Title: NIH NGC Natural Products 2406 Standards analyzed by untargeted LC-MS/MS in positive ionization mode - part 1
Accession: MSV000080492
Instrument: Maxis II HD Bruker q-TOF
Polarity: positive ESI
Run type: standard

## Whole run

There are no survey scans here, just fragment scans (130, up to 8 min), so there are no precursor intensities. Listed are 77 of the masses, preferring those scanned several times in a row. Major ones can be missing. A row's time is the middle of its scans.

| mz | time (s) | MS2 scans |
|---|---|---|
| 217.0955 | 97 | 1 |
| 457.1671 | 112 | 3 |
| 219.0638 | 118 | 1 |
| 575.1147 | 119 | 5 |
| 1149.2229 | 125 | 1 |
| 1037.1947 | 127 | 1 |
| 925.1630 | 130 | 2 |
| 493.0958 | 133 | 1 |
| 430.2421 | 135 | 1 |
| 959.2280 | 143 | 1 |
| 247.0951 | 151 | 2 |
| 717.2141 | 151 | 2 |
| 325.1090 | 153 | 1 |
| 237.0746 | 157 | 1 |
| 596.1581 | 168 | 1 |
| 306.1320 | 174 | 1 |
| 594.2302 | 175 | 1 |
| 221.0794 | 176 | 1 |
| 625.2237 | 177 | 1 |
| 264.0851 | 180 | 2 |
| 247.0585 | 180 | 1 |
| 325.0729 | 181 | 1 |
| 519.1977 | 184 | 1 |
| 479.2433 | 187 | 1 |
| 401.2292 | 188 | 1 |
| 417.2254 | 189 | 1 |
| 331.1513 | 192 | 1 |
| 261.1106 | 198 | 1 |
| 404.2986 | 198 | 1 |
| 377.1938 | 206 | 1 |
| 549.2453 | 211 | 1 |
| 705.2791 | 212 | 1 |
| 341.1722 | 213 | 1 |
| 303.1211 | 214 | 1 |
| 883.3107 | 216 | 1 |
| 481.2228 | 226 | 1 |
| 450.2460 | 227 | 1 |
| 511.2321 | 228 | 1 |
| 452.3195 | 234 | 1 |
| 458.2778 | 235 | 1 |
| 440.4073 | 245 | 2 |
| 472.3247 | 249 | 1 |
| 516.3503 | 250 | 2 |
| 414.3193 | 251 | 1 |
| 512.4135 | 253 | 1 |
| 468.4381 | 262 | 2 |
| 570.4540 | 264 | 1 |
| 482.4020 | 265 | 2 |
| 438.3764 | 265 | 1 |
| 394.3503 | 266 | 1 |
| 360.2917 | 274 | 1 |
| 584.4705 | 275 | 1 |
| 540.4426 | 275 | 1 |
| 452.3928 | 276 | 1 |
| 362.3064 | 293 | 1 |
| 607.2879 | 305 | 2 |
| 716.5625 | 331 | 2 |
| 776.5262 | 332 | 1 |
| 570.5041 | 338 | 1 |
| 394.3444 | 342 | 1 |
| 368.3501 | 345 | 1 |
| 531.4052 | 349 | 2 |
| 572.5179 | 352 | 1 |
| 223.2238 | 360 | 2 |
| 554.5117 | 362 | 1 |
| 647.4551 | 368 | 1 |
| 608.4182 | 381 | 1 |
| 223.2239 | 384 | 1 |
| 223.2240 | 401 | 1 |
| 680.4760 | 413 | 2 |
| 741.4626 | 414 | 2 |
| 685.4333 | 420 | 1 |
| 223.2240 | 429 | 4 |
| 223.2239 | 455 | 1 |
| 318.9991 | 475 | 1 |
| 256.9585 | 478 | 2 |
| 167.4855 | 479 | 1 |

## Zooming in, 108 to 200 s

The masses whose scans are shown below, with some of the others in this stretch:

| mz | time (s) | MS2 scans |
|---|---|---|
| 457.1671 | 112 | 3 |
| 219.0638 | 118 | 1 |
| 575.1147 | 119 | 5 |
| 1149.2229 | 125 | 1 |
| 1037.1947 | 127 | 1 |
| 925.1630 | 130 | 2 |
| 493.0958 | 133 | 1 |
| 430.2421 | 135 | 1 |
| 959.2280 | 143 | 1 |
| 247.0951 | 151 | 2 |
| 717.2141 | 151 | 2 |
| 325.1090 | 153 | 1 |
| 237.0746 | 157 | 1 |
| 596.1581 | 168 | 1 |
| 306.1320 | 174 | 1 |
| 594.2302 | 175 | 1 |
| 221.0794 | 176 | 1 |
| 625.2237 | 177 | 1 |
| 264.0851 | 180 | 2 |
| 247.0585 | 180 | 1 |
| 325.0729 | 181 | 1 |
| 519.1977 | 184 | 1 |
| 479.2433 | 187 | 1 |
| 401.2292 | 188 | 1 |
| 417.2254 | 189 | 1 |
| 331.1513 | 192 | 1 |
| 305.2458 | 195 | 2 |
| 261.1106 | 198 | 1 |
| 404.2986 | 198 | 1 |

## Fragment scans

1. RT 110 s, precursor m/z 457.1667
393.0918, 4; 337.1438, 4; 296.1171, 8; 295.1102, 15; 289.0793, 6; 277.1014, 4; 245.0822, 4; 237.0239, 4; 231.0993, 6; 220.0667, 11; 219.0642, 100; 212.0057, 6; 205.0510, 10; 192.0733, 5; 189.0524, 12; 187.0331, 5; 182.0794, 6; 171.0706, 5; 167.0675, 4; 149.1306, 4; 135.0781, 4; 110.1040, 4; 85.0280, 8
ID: Tentatively COc1cc2oc(=O)ccc2cc1C(OC1OC(CO)C(O)C(O)C1O)C(O)C(C)(C)O or a related isomer (C21H28O11, [M+H]+).
Peaks: 85.0280 C4H5O2+; 205.0510 C11H9O4+; 219.0642 C12H11O4+; 231.0993 C14H15O3+; 237.0239 C7H9O9+; 289.0793 C8H17O11+

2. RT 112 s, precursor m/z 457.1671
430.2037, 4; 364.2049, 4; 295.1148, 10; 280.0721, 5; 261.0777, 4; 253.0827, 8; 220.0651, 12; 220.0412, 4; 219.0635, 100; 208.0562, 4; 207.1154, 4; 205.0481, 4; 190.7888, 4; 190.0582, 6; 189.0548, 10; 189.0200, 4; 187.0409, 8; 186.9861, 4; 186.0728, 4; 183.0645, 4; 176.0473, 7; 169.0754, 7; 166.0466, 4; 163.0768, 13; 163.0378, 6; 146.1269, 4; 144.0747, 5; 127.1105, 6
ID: Tentatively COc1cc2oc(=O)ccc2cc1C(OC1OC(CO)C(O)C(O)C1O)C(O)C(C)(C)O or a related isomer (C21H28O11, [M+H]+).
Peaks: 127.1105 C8H15O+; 163.0378 C9H7O3+; 163.0768 C10H11O2+; 187.0409 C11H7O3+; 189.0548 C11H9O3+; 205.0481 C11H9O4+; 219.0635 C12H11O4+; 261.0777 C14H13O5+; 295.1148 C15H19O6+

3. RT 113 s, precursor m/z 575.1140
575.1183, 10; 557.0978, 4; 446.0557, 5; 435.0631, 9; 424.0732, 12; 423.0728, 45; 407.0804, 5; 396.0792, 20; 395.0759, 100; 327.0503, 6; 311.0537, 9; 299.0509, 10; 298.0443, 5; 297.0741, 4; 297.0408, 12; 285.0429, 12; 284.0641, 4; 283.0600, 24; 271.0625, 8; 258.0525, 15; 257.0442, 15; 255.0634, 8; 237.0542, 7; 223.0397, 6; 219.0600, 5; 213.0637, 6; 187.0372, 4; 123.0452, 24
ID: [M+H]+ of C30H22O12; best candidate, uncertain: O=C1Oc2cc(O)c3c(c2C12c1c(O)cc(O)cc1OC2c1ccc(O)c(O)c1)OC(c1ccc(O)c(O)c1)C(O)C3.
Peaks: 123.0452 C7H7O2+; 187.0372 C11H7O3+; 237.0542 C15H9O3+; 255.0634 C15H11O4+; 257.0442 C14H9O5+; 271.0625 C15H11O5+; 283.0600 C16H11O5+; 297.0408 C16H9O6+; 311.0537 C17H11O6+; 327.0503 C17H11O7+; 395.0759 C21H15O8+; 407.0804 C22H15O8+; 423.0728 C22H15O9+; 575.1183 C30H23O12+ precursor
Chance of each structure for C30H22O12 [M+H]+: O=C1Oc2cc(O)c3c(c2C12c1c(O)cc(O)cc1OC2c1ccc(O)c(O)c1)OC(c1ccc(O)c(O)c1)C(O)C3 0.55; O=C1Oc2c3c(cc(O)c2C12c1c(O)cc(O)cc1OC2c1ccc(O)c(O)c1)OC(c1ccc(O)c(O)c1)C(O)C3 0.07; O=C1C2c3c(O)cc(O)cc3OC1(c1ccc(O)c(O)c1)Oc1cc(O)c3c(c12)OC(c1ccc(O)c(O)c1)C(O)C3 (in silico) 0.03; not listed 0.35

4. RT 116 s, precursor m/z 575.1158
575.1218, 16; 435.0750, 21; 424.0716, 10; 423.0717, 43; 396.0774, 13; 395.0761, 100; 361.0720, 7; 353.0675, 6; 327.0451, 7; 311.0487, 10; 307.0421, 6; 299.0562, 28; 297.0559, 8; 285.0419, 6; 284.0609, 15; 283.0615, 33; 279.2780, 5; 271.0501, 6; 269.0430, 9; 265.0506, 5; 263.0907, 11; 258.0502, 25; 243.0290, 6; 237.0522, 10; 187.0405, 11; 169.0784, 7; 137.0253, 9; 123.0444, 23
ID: [M+H]+ of C30H22O12; best candidate, uncertain: O=C1Oc2cc(O)c3c(c2C12c1c(O)cc(O)cc1OC2c1ccc(O)c(O)c1)OC(c1ccc(O)c(O)c1)C(O)C3. Class: 2-arylbenzofuran flavonoids.
Peaks: 123.0444 C7H7O2+; 187.0405 C11H7O3+; 237.0522 C15H9O3+; 243.0290 C13H7O5+; 263.0907 C14H15O5+; 265.0506 C16H9O4+; 269.0430 C15H9O5+; 283.0615 C16H11O5+; 299.0562 C16H11O6+; 361.0720 C21H13O6+; 395.0761 C21H15O8+; 423.0717 C22H15O9+; 435.0750 C23H15O9+; 575.1218 C30H23O12+ precursor
Chance of each structure for C30H22O12 [M+H]+: O=C1Oc2cc(O)c3c(c2C12c1c(O)cc(O)cc1OC2c1ccc(O)c(O)c1)OC(c1ccc(O)c(O)c1)C(O)C3 0.54; O=C1Oc2c3c(cc(O)c2C12c1c(O)cc(O)cc1OC2c1ccc(O)c(O)c1)OC(c1ccc(O)c(O)c1)C(O)C3 0.07; O=C1C2c3c(O)cc(O)cc3OC1(c1ccc(O)c(O)c1)Oc1cc(O)c3c(c12)OC(c1ccc(O)c(O)c1)C(O)C3 (in silico) 0.03; not listed 0.36

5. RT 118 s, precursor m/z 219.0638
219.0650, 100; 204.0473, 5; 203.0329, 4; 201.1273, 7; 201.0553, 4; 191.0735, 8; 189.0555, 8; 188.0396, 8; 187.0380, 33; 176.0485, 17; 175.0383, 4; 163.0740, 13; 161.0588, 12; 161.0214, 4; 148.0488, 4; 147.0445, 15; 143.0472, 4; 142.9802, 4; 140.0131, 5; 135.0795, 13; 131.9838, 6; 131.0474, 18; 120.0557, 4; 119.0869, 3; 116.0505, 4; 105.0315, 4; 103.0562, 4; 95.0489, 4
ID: C12H11O4+; most likely C12H10O4 as [M+H]+. No structure assigned.
Peaks: 95.0489 C6H7O+; 103.0562 C8H7+; 119.0869 C9H11+; 131.0474 C9H7O+; 135.0795 C9H11O+; 147.0445 C9H7O2+; 161.0214 C9H5O3+; 161.0588 C10H9O2+; 163.0740 C10H11O2+; 175.0383 C10H7O3+; 187.0380 C11H7O3+; 189.0555 C11H9O3+; 201.0553 C12H9O3+; 203.0329 C11H7O4+; 219.0650 C12H11O4+ precursor

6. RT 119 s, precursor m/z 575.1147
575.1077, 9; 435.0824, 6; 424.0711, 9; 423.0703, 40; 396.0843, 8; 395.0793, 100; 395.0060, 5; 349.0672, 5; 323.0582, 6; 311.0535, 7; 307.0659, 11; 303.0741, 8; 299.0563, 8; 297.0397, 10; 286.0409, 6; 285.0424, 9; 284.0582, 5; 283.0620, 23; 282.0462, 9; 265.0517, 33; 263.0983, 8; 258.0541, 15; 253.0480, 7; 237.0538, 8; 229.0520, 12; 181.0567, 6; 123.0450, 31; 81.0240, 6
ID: [M+H]+ of C30H22O12, probably O=C1Oc2cc(O)c3c(c2C12c1c(O)cc(O)cc1OC2c1ccc(O)c(O)c1)OC(c1ccc(O)c(O)c1)C(O)C3.
Peaks: 123.0450 C7H7O2+; 229.0520 C13H9O4+; 237.0538 C15H9O3+; 253.0480 C15H9O4+; 265.0517 C16H9O4+; 283.0620 C16H11O5+; 297.0397 C16H9O6+; 299.0563 C16H11O6+; 311.0535 C17H11O6+; 395.0793 C21H15O8+; 435.0824 C27H15O6+
Chance of each structure for C30H22O12 [M+H]+: O=C1Oc2cc(O)c3c(c2C12c1c(O)cc(O)cc1OC2c1ccc(O)c(O)c1)OC(c1ccc(O)c(O)c1)C(O)C3 0.82; not listed 0.18

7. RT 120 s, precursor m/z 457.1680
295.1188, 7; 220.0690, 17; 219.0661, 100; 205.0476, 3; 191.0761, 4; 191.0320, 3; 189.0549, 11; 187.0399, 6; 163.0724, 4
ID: C21H29O11+; most likely C21H28O11 as [M+H]+. No structure assigned.
Peaks: 187.0399 C11H7O3+; 189.0549 C11H9O3+; 219.0661 C12H11O4+; 295.1188 C15H19O6+
Chance of each structure for C21H28O11 [M+H]+: COc1cc2oc(=O)ccc2cc1C(OC1OC(CO)C(O)C(O)C1O)C(O)C(C)(C)O 0.11; not listed 0.89

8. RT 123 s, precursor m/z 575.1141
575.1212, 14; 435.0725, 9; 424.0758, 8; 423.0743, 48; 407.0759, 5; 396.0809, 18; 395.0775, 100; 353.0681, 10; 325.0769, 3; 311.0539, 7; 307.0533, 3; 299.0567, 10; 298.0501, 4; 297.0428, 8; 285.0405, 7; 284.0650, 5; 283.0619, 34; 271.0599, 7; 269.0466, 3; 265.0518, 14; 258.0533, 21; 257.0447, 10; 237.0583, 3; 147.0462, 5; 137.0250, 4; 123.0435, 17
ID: [M+H]+ of C30H22O12; best candidate, uncertain: O=C1Oc2cc(O)c3c(c2C12c1c(O)cc(O)cc1OC2c1ccc(O)c(O)c1)OC(c1ccc(O)c(O)c1)C(O)C3.
Peaks: 123.0435 C7H7O2+; 257.0447 C14H9O5+; 265.0518 C16H9O4+; 271.0599 C15H11O5+; 283.0619 C16H11O5+; 285.0405 C15H9O6+; 299.0567 C16H11O6+; 311.0539 C17H11O6+; 395.0775 C21H15O8+; 407.0759 C22H15O8+; 423.0743 C22H15O9+; 435.0725 C23H15O9+; 575.1212 C30H23O12+ precursor
Chance of each structure for C30H22O12 [M+H]+: O=C1Oc2cc(O)c3c(c2C12c1c(O)cc(O)cc1OC2c1ccc(O)c(O)c1)OC(c1ccc(O)c(O)c1)C(O)C3 0.56; O=C1Oc2c3c(cc(O)c2C12c1c(O)cc(O)cc1OC2c1ccc(O)c(O)c1)OC(c1ccc(O)c(O)c1)C(O)C3 0.07; O=C1C2c3c(O)cc(O)cc3OC1(c1ccc(O)c(O)c1)Oc1cc(O)c3c(c12)OC(c1ccc(O)c(O)c1)C(O)C3 (in silico) 0.03; not listed 0.34

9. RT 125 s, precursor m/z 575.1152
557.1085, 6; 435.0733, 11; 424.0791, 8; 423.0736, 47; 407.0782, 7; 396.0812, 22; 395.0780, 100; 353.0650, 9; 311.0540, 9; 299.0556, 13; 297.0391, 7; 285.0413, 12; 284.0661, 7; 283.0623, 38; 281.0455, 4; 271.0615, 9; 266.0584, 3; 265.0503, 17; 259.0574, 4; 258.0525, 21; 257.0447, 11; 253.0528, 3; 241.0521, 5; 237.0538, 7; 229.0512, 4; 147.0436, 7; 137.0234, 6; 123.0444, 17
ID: [M+H]+ of C30H22O12; best candidate, uncertain: O=C1Oc2cc(O)c3c(c2C12c1c(O)cc(O)cc1OC2c1ccc(O)c(O)c1)OC(c1ccc(O)c(O)c1)C(O)C3. Class: 2-arylbenzofuran flavonoids.
Peaks: 123.0444 C7H7O2+; 137.0234 C7H5O3+; 147.0436 C9H7O2+; 229.0512 C13H9O4+; 237.0538 C15H9O3+; 241.0521 C14H9O4+; 257.0447 C14H9O5+; 265.0503 C16H9O4+; 271.0615 C15H11O5+; 283.0623 C16H11O5+; 285.0413 C15H9O6+; 297.0391 C16H9O6+; 299.0556 C16H11O6+; 311.0540 C17H11O6+; 353.0650 C19H13O7+; 395.0780 C21H15O8+; 407.0782 C22H15O8+; 423.0736 C22H15O9+; 435.0733 C23H15O9+; 557.1085 C30H21O11+
Chance of each structure for C30H22O12 [M+H]+: O=C1Oc2cc(O)c3c(c2C12c1c(O)cc(O)cc1OC2c1ccc(O)c(O)c1)OC(c1ccc(O)c(O)c1)C(O)C3 0.56; O=C1Oc2c3c(cc(O)c2C12c1c(O)cc(O)cc1OC2c1ccc(O)c(O)c1)OC(c1ccc(O)c(O)c1)C(O)C3 0.07; O=C1C2c3c(O)cc(O)cc3OC1(c1ccc(O)c(O)c1)Oc1cc(O)c3c(c12)OC(c1ccc(O)c(O)c1)C(O)C3 (in silico) 0.03; not listed 0.34

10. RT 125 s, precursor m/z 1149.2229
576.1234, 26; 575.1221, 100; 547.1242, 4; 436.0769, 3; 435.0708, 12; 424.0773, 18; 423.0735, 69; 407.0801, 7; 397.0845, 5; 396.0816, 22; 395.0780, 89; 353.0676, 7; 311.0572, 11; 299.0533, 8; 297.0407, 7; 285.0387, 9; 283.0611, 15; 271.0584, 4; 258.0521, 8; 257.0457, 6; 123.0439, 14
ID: Best ion formula, uncertain: C60H45O24+. Another ion of the same compound would help confirm this.
Peaks: 123.0439 C7H7O2+; 257.0457 C14H9O5+; 271.0584 C15H11O5+; 283.0611 C16H11O5+; 285.0387 C15H9O6+; 297.0407 C16H9O6+; 299.0533 C16H11O6+; 311.0572 C17H11O6+; 435.0708 C23H15O9+

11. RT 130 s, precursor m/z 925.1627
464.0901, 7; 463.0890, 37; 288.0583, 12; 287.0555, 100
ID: Composition C42H37O24+; not identified further. Class: Flavonoids.
Peaks: 287.0555 C15H11O6+

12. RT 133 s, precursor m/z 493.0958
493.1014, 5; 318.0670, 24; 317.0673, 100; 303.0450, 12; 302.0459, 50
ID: C22H21O13+; most likely C22H20O13 as [M+H]+. No structure assigned. Class: Flavonoids.
Peaks: 317.0673 C16H13O7+; 493.1014 C22H21O13+ precursor

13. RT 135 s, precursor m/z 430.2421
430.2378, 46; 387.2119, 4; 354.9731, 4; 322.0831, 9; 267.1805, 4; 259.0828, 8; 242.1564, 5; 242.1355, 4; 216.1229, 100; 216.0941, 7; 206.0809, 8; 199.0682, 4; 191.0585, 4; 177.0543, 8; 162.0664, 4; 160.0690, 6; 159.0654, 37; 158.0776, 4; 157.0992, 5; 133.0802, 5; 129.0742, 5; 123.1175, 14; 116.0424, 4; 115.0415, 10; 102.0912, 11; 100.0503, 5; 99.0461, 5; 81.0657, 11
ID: [M+H]+ of C21H35NO8, probably COC(=O)CCC(=O)OCCN1C(C)(C)CC(OC(=O)CCC(=O)OC)CC1(C)C.
Peaks: 102.0912 C5H12NO+; 123.1175 C9H15+; 159.0654 C7H11O4+ from *CCOC(=O)CCC(=O)OC; 177.0543 C10H9O3+; 206.0809 C11H12NO3+; 216.1229 C10H18NO4+; 259.0828 C11H15O7+; 267.1805 C12H27O6+
Chance of each structure for C21H35NO8 [M+H]+: COC(=O)CCC(=O)OCCN1C(C)(C)CC(OC(=O)CCC(=O)OC)CC1(C)C 0.74; not listed 0.26

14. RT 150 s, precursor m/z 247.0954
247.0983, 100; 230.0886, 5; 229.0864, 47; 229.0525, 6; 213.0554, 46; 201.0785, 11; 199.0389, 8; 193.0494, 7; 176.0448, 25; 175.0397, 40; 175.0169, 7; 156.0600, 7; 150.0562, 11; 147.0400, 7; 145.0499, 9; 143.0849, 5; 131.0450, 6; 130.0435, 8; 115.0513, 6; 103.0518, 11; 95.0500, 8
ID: C14H15O4+; most likely C14H14O4 as [M+H]+. No structure assigned. Class: Coumarins and derivatives.
Peaks: 95.0500 C6H7O+; 143.0849 C11H11+; 145.0499 C6H9O4+; 175.0397 C10H7O3+; 193.0494 C10H9O4+; 199.0389 C12H7O3+; 213.0554 C13H9O3+; 229.0864 C14H13O3+; 247.0983 C14H15O4+ precursor
Chance of each structure: Aegelinol, CC1(C)Oc2cc3oc(=O)ccc3cc2CC1O as [M+H]+ 0.13; Marmesin, CC(C)(O)C1Cc2cc3ccc(=O)oc3cc2O1 as [M+H]+ 0.11; CC1(C)Oc2ccc3ccc(=O)oc3c2CC1O as [M+H]+ 0.10; CC1(C)Oc2ccc3oc(=O)ccc3c2CC1O as [M+H]+ 0.09; Peusedanol, CC(C)(O)C(O)Cc1cc2ccc(=O)oc2cc1O as [M+H-H2O]+ 0.09; not listed 0.48

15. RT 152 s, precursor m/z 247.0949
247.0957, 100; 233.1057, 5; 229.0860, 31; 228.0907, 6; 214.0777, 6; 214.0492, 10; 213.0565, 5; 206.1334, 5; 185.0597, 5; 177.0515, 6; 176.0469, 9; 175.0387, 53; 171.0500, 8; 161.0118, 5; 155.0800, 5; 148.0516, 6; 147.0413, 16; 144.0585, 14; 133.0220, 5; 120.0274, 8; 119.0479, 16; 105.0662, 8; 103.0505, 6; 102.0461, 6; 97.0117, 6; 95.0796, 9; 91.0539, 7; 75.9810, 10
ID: Composition C14H15O4+; not identified further. Class: Coumarins and derivatives.
Peaks: 91.0539 C7H7+; 119.0479 C8H7O+; 175.0387 C10H7O3+; 185.0597 C12H9O2+; 213.0565 C13H9O3+; 229.0860 C14H13O3+; 247.0957 C14H15O4+ precursor
Chance of each structure for C14H14O4 [M+H]+: Marmesin, CC(C)(O)C1Cc2cc3ccc(=O)oc3cc2O1 0.19; CC1(C)Oc2ccc3ccc(=O)oc3c2CC1O 0.09; columbianetin, CC(C)(O)C1Cc2c(ccc3ccc(=O)oc23)O1 0.05; Aegelinol, CC1(C)Oc2cc3oc(=O)ccc3cc2CC1O 0.05; not listed 0.62

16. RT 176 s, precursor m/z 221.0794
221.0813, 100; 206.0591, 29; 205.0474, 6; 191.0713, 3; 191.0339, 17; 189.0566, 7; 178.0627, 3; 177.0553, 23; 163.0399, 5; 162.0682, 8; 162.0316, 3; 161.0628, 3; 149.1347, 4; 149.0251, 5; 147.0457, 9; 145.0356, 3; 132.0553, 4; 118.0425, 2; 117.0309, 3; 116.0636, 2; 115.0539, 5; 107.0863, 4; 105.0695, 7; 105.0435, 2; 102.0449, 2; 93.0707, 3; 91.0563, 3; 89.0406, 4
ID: Best ion formula, uncertain: C12H13O4+.
Peaks: 93.0707 C7H9+; 105.0695 C8H9+; 107.0863 C8H11+; 115.0539 C9H7+; 147.0457 C9H7O2+; 149.0251 C8H5O3+; 163.0399 C9H7O3+; 177.0553 C10H9O3+; 189.0566 C11H9O3+; 191.0339 C10H7O4+; 191.0713 C11H11O3+; 205.0474 C11H9O4+; 221.0813 C12H13O4+ precursor

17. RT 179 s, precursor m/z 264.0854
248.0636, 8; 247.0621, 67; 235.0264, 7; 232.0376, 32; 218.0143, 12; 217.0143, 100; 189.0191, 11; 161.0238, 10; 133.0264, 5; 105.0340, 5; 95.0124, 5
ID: [M+NH4]+ of C13H10O5; best candidate, uncertain: Isopimpinellin, COc1c2ccoc2c(OC)c2oc(=O)ccc12.
Peaks: 95.0124 C5H3O2+; 105.0340 C7H5O+; 161.0238 C9H5O3+; 247.0621 C13H11O5+
Chance of each structure for C13H10O5 [M+NH4]+: Isopimpinellin, COc1c2ccoc2c(OC)c2oc(=O)ccc12 0.55; 4,9-dimethoxyfuro[2,3-g]chromen-6-one, COc1c2ccc(=O)oc2c(OC)c2ccoc12 0.09; 5,6-dimethoxyfuro[2,3-h]chromen-2-one, COc1c(OC)c2occc2c2oc(=O)ccc12 0.08; 4,9-dimethoxyfuro[3,2-g]chromen-5-one, COc1c2occc2c(OC)c2c(=O)ccoc12 0.07; 3,9-dimethoxyfuro[3,2-g]chromen-7-one, COc1coc2c(OC)c3oc(=O)ccc3cc12 0.06; not listed 0.15

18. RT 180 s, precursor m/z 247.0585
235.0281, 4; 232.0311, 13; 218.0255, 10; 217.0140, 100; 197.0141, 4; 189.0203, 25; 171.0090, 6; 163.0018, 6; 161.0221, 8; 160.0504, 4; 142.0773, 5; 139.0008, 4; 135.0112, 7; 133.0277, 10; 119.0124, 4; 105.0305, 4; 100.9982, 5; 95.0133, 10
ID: Elutes with scan 17, and together they fit one molecule, C13H10O5, as [M+NH4]+ there and [M+H]+ here. [M+H]+ of C13H10O5, probably Isopimpinellin, COc1c2ccoc2c(OC)c2oc(=O)ccc12.
Peaks: 95.0133 C5H3O2+; 133.0277 C8H5O2+; 161.0221 C9H5O3+
Chance of each structure for C13H10O5 [M+H]+: Isopimpinellin, COc1c2ccoc2c(OC)c2oc(=O)ccc12 0.76; 4,9-dimethoxyfuro[2,3-g]chromen-6-one, COc1c2ccc(=O)oc2c(OC)c2ccoc12 0.03; not listed 0.21

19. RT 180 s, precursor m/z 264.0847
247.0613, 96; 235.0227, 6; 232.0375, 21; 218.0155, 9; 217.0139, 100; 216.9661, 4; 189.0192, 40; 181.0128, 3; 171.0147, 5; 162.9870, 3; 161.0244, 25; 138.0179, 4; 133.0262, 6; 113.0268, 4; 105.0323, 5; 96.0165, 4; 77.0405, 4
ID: Elutes with scan 18, and the two masses fit one molecule, C13H10O5, as [M+H]+ there and [M+NH4]+ here. [M+NH4]+ of C13H10O5; best candidate, uncertain: Isopimpinellin, COc1c2ccoc2c(OC)c2oc(=O)ccc12. Class: Coumarins and derivatives.
Peaks: 105.0323 C7H5O+; 161.0244 C9H5O3+; 247.0613 C13H11O5+
Chance of each structure for C13H10O5 [M+NH4]+: Isopimpinellin, COc1c2ccoc2c(OC)c2oc(=O)ccc12 0.54; 4,9-dimethoxyfuro[2,3-g]chromen-6-one, COc1c2ccc(=O)oc2c(OC)c2ccoc12 0.09; 5,6-dimethoxyfuro[2,3-h]chromen-2-one, COc1c(OC)c2occc2c2oc(=O)ccc12 0.08; 4,9-dimethoxyfuro[3,2-g]chromen-5-one, COc1c2occc2c(OC)c2c(=O)ccoc12 0.07; 3,9-dimethoxyfuro[3,2-g]chromen-7-one, COc1coc2c(OC)c3oc(=O)ccc3cc12 0.06; not listed 0.16

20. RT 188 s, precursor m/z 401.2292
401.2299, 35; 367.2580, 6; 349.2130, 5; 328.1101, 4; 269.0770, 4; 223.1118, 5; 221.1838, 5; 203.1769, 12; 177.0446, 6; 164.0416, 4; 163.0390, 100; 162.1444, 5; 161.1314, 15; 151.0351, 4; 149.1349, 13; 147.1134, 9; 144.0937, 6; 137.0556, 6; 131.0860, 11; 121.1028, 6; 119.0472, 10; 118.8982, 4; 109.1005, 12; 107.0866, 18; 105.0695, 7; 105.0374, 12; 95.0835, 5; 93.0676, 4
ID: [M+H]+ of C24H32O5; probably CC1(O)CCC2C(C)(C)C(O)CCC2(C)C1COc1ccc2ccc(=O)oc2c1 or a near isomer. Class: Coumarins and derivatives.
Peaks: 105.0695 C8H9+; 107.0866 C8H11+; 109.1005 C8H13+; 121.1028 C9H13+; 131.0860 C10H11+; 161.1314 C12H17+; 163.0390 C9H7O3+; 223.1118 C16H15O+; 401.2299 C24H33O5+ precursor
Chance of each structure for C24H32O5 [M+H]+: CC1(O)CCC2C(C)(C)C(O)CCC2(C)C1COc1ccc2ccc(=O)oc2c1 0.30; CC1C(O)CCC2(C)C(COc3ccc4ccc(=O)oc4c3)C(C)(O)CCC12C 0.18; CC1CC(O)C(C)(C)C2CCC(C)(O)C(COc3ccc4ccc(=O)oc4c3)C12 0.16; CC1(O)CCC2C(C)(C)C(O)CCC2(C)C1COc1ccc2oc(=O)ccc2c1 0.06; CC1(C)C(O)CCC2(C)C1CCC(COc1ccc3ccc(=O)oc3c1)C2(C)O 0.06; not listed 0.24

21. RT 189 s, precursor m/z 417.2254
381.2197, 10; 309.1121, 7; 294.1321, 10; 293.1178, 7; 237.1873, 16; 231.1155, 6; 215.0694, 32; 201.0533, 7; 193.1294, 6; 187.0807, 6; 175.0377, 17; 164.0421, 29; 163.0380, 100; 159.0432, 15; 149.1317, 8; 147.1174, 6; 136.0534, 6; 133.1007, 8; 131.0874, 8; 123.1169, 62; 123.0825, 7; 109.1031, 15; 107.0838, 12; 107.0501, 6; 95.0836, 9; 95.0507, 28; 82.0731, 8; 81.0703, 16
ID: Best ion formula, uncertain: C24H33O6+. A better scan would help confirm this.
Peaks: 81.0703 C6H9+; 95.0507 C6H7O+; 107.0501 C7H7O+; 107.0838 C8H11+; 109.1031 C8H13+; 123.1169 C9H15+; 131.0874 C10H11+; 133.1007 C10H13+; 147.1174 C11H15+; 149.1317 C11H17+; 159.0432 C10H7O2+; 163.0380 C9H7O3+; 175.0377 C10H7O3+; 201.0533 C12H9O3+; 215.0694 C13H11O3+; 237.1873 C15H25O2+
Chance of each structure: Penicyrone B, COc1c(C)c(C(C)(O)C=C(C)C(O)C(C)=CC2(C)OC(C)C3(C)OC23)oc(=O)c1C as [M+H-H2O]+ 0.25; Verrucosidin, COc1c(C)c(C2(C)OC2C(C)=CC(C)=CC2(C)OC(C)C3(C)OC23)oc(=O)c1C as [M+H]+ 0.17; Verrucosidinol, COc1c(C)c(C(C)(O)C(O)C(C)=CC(C)=CC2(C)OC(C)C3(C)OC23)oc(=O)c1C as [M+H-H2O]+ 0.12; Methyl norpenicyrone, COc1cc(=O)oc(C(C)(O)C=C(C)C(OC)C(C)=CC2(C)OC(C)C3(C)OC23)c1C as [M+H-H2O]+ 0.04; not listed 0.42

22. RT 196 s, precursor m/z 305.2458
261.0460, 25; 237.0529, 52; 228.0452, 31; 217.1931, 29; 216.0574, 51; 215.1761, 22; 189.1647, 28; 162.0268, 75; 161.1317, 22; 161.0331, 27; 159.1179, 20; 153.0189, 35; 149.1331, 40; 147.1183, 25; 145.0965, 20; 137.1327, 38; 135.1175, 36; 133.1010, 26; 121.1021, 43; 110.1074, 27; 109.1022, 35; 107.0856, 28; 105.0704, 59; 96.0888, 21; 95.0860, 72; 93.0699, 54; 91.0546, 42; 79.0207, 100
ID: Composition C20H33O2+; not identified further.
Peaks: 91.0546 C7H7+; 93.0699 C7H9+; 95.0860 C7H11+; 105.0704 C8H9+; 107.0856 C8H11+; 109.1022 C8H13+; 121.1021 C9H13+; 133.1010 C10H13+; 135.1175 C10H15+; 137.1327 C10H17+; 147.1183 C11H15+; 149.1331 C11H17+; 159.1179 C12H15+; 161.1317 C12H17+; 189.1647 C14H21+; 217.1931 C16H25+

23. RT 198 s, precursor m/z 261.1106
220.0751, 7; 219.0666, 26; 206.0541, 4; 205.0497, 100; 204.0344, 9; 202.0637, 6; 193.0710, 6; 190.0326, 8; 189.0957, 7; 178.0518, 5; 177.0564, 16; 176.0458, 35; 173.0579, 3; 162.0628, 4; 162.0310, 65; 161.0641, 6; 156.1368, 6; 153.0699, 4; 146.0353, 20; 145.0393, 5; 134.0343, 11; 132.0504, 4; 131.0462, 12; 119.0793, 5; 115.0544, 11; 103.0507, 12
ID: [M+H]+ of C15H16O4; probably 8-hydroxy-7-methoxy-3-(2-methylbut-3-en-2-yl)chromen-2-one, C=CC(C)(C)c1cc2ccc(OC)c(O)c2oc1=O or a near isomer.
Peaks: 115.0544 C9H7+; 153.0699 C12H9+; 177.0564 C10H9O3+; 205.0497 C11H9O4+; 219.0666 C12H11O4+
Chance of each structure for C15H16O4 [M+H]+: 8-hydroxy-7-methoxy-3-(2-methylbut-3-en-2-yl)chromen-2-one, C=CC(C)(C)c1cc2ccc(OC)c(O)c2oc1=O 0.43; 3-(1,1-Dimethylallyl)scopoletin, C=CC(C)(C)c1cc2cc(OC)c(O)cc2oc1=O 0.07; 3-(1,1-dimethylallyl)-7-hydroxy-8-methoxycoumarin, C=CC(C)(C)c1cc2ccc(O)c(OC)c2oc1=O 0.06; 3-(1',1'-dimethyl-allyl)-6-hydroxy-7-methoxy-coumarin, C=CC(C)(C)c1cc2cc(O)c(OC)cc2oc1=O 0.06; not listed 0.38

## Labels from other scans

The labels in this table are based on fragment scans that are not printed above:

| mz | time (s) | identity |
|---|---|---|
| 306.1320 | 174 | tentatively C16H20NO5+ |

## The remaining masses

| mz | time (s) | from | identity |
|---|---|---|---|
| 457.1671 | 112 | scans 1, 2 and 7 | tentatively COc1cc2oc(=O)ccc2cc1C(OC1OC(CO)C(O)C(O)C1O)C(O)C(C)(C)O or an isomer, C21H28O11 [M+H]+ |
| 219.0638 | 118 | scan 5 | probably C12H10O4 [M+H]+ |
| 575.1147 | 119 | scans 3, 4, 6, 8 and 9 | likely O=C1Oc2cc(O)c3c(c2C12c1c(O)cc(O)cc1OC2c1ccc(O)c(O)c1)OC(c1ccc(O)c(O)c1)C(O)C3, C30H22O12 [M+H]+ |
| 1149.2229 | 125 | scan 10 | tentatively C60H45O24+ |
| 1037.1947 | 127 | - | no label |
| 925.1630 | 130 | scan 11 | C42H37O24+ |
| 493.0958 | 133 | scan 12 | probably C22H20O13 [M+H]+ |
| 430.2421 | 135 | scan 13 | likely COC(=O)CCC(=O)OCCN1C(C)(C)CC(OC(=O)CCC(=O)OC)CC1(C)C, C21H35NO8 [M+H]+, usually a lab contaminant |
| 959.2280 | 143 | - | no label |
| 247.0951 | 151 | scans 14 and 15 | probably C14H14O4 [M+H]+ |
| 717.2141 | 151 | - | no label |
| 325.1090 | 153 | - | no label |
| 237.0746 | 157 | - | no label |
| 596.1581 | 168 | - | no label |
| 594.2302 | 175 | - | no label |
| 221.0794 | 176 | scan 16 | tentatively C12H13O4+ |
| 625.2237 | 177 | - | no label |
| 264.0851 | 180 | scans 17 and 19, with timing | probably [M+NH4]+ of the molecule that gives 247.0585 (likely Isopimpinellin) |
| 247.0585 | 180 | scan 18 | likely Isopimpinellin, C13H10O5 [M+H]+ |
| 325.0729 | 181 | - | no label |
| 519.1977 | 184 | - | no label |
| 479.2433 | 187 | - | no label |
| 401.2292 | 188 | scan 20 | likely CC1(O)CCC2C(C)(C)C(O)CCC2(C)C1COc1ccc2ccc(=O)oc2c1 or an isomer, C24H32O5 [M+H]+ |
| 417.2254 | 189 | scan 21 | tentatively C24H33O6+ |
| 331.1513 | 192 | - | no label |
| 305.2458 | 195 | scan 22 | C20H33O2+ |
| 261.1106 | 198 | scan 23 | likely 8-hydroxy-7-methoxy-3-(2-methylbut-3-en-2-yl)chromen-2-one or an isomer, C15H16O4 [M+H]+ |
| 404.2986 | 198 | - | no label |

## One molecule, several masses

- At 180 s, 2 masses probably come from one molecule, likely Isopimpinellin (C13H10O5): 247.0585 [M+H]+ and 264.0851 [M+NH4]+.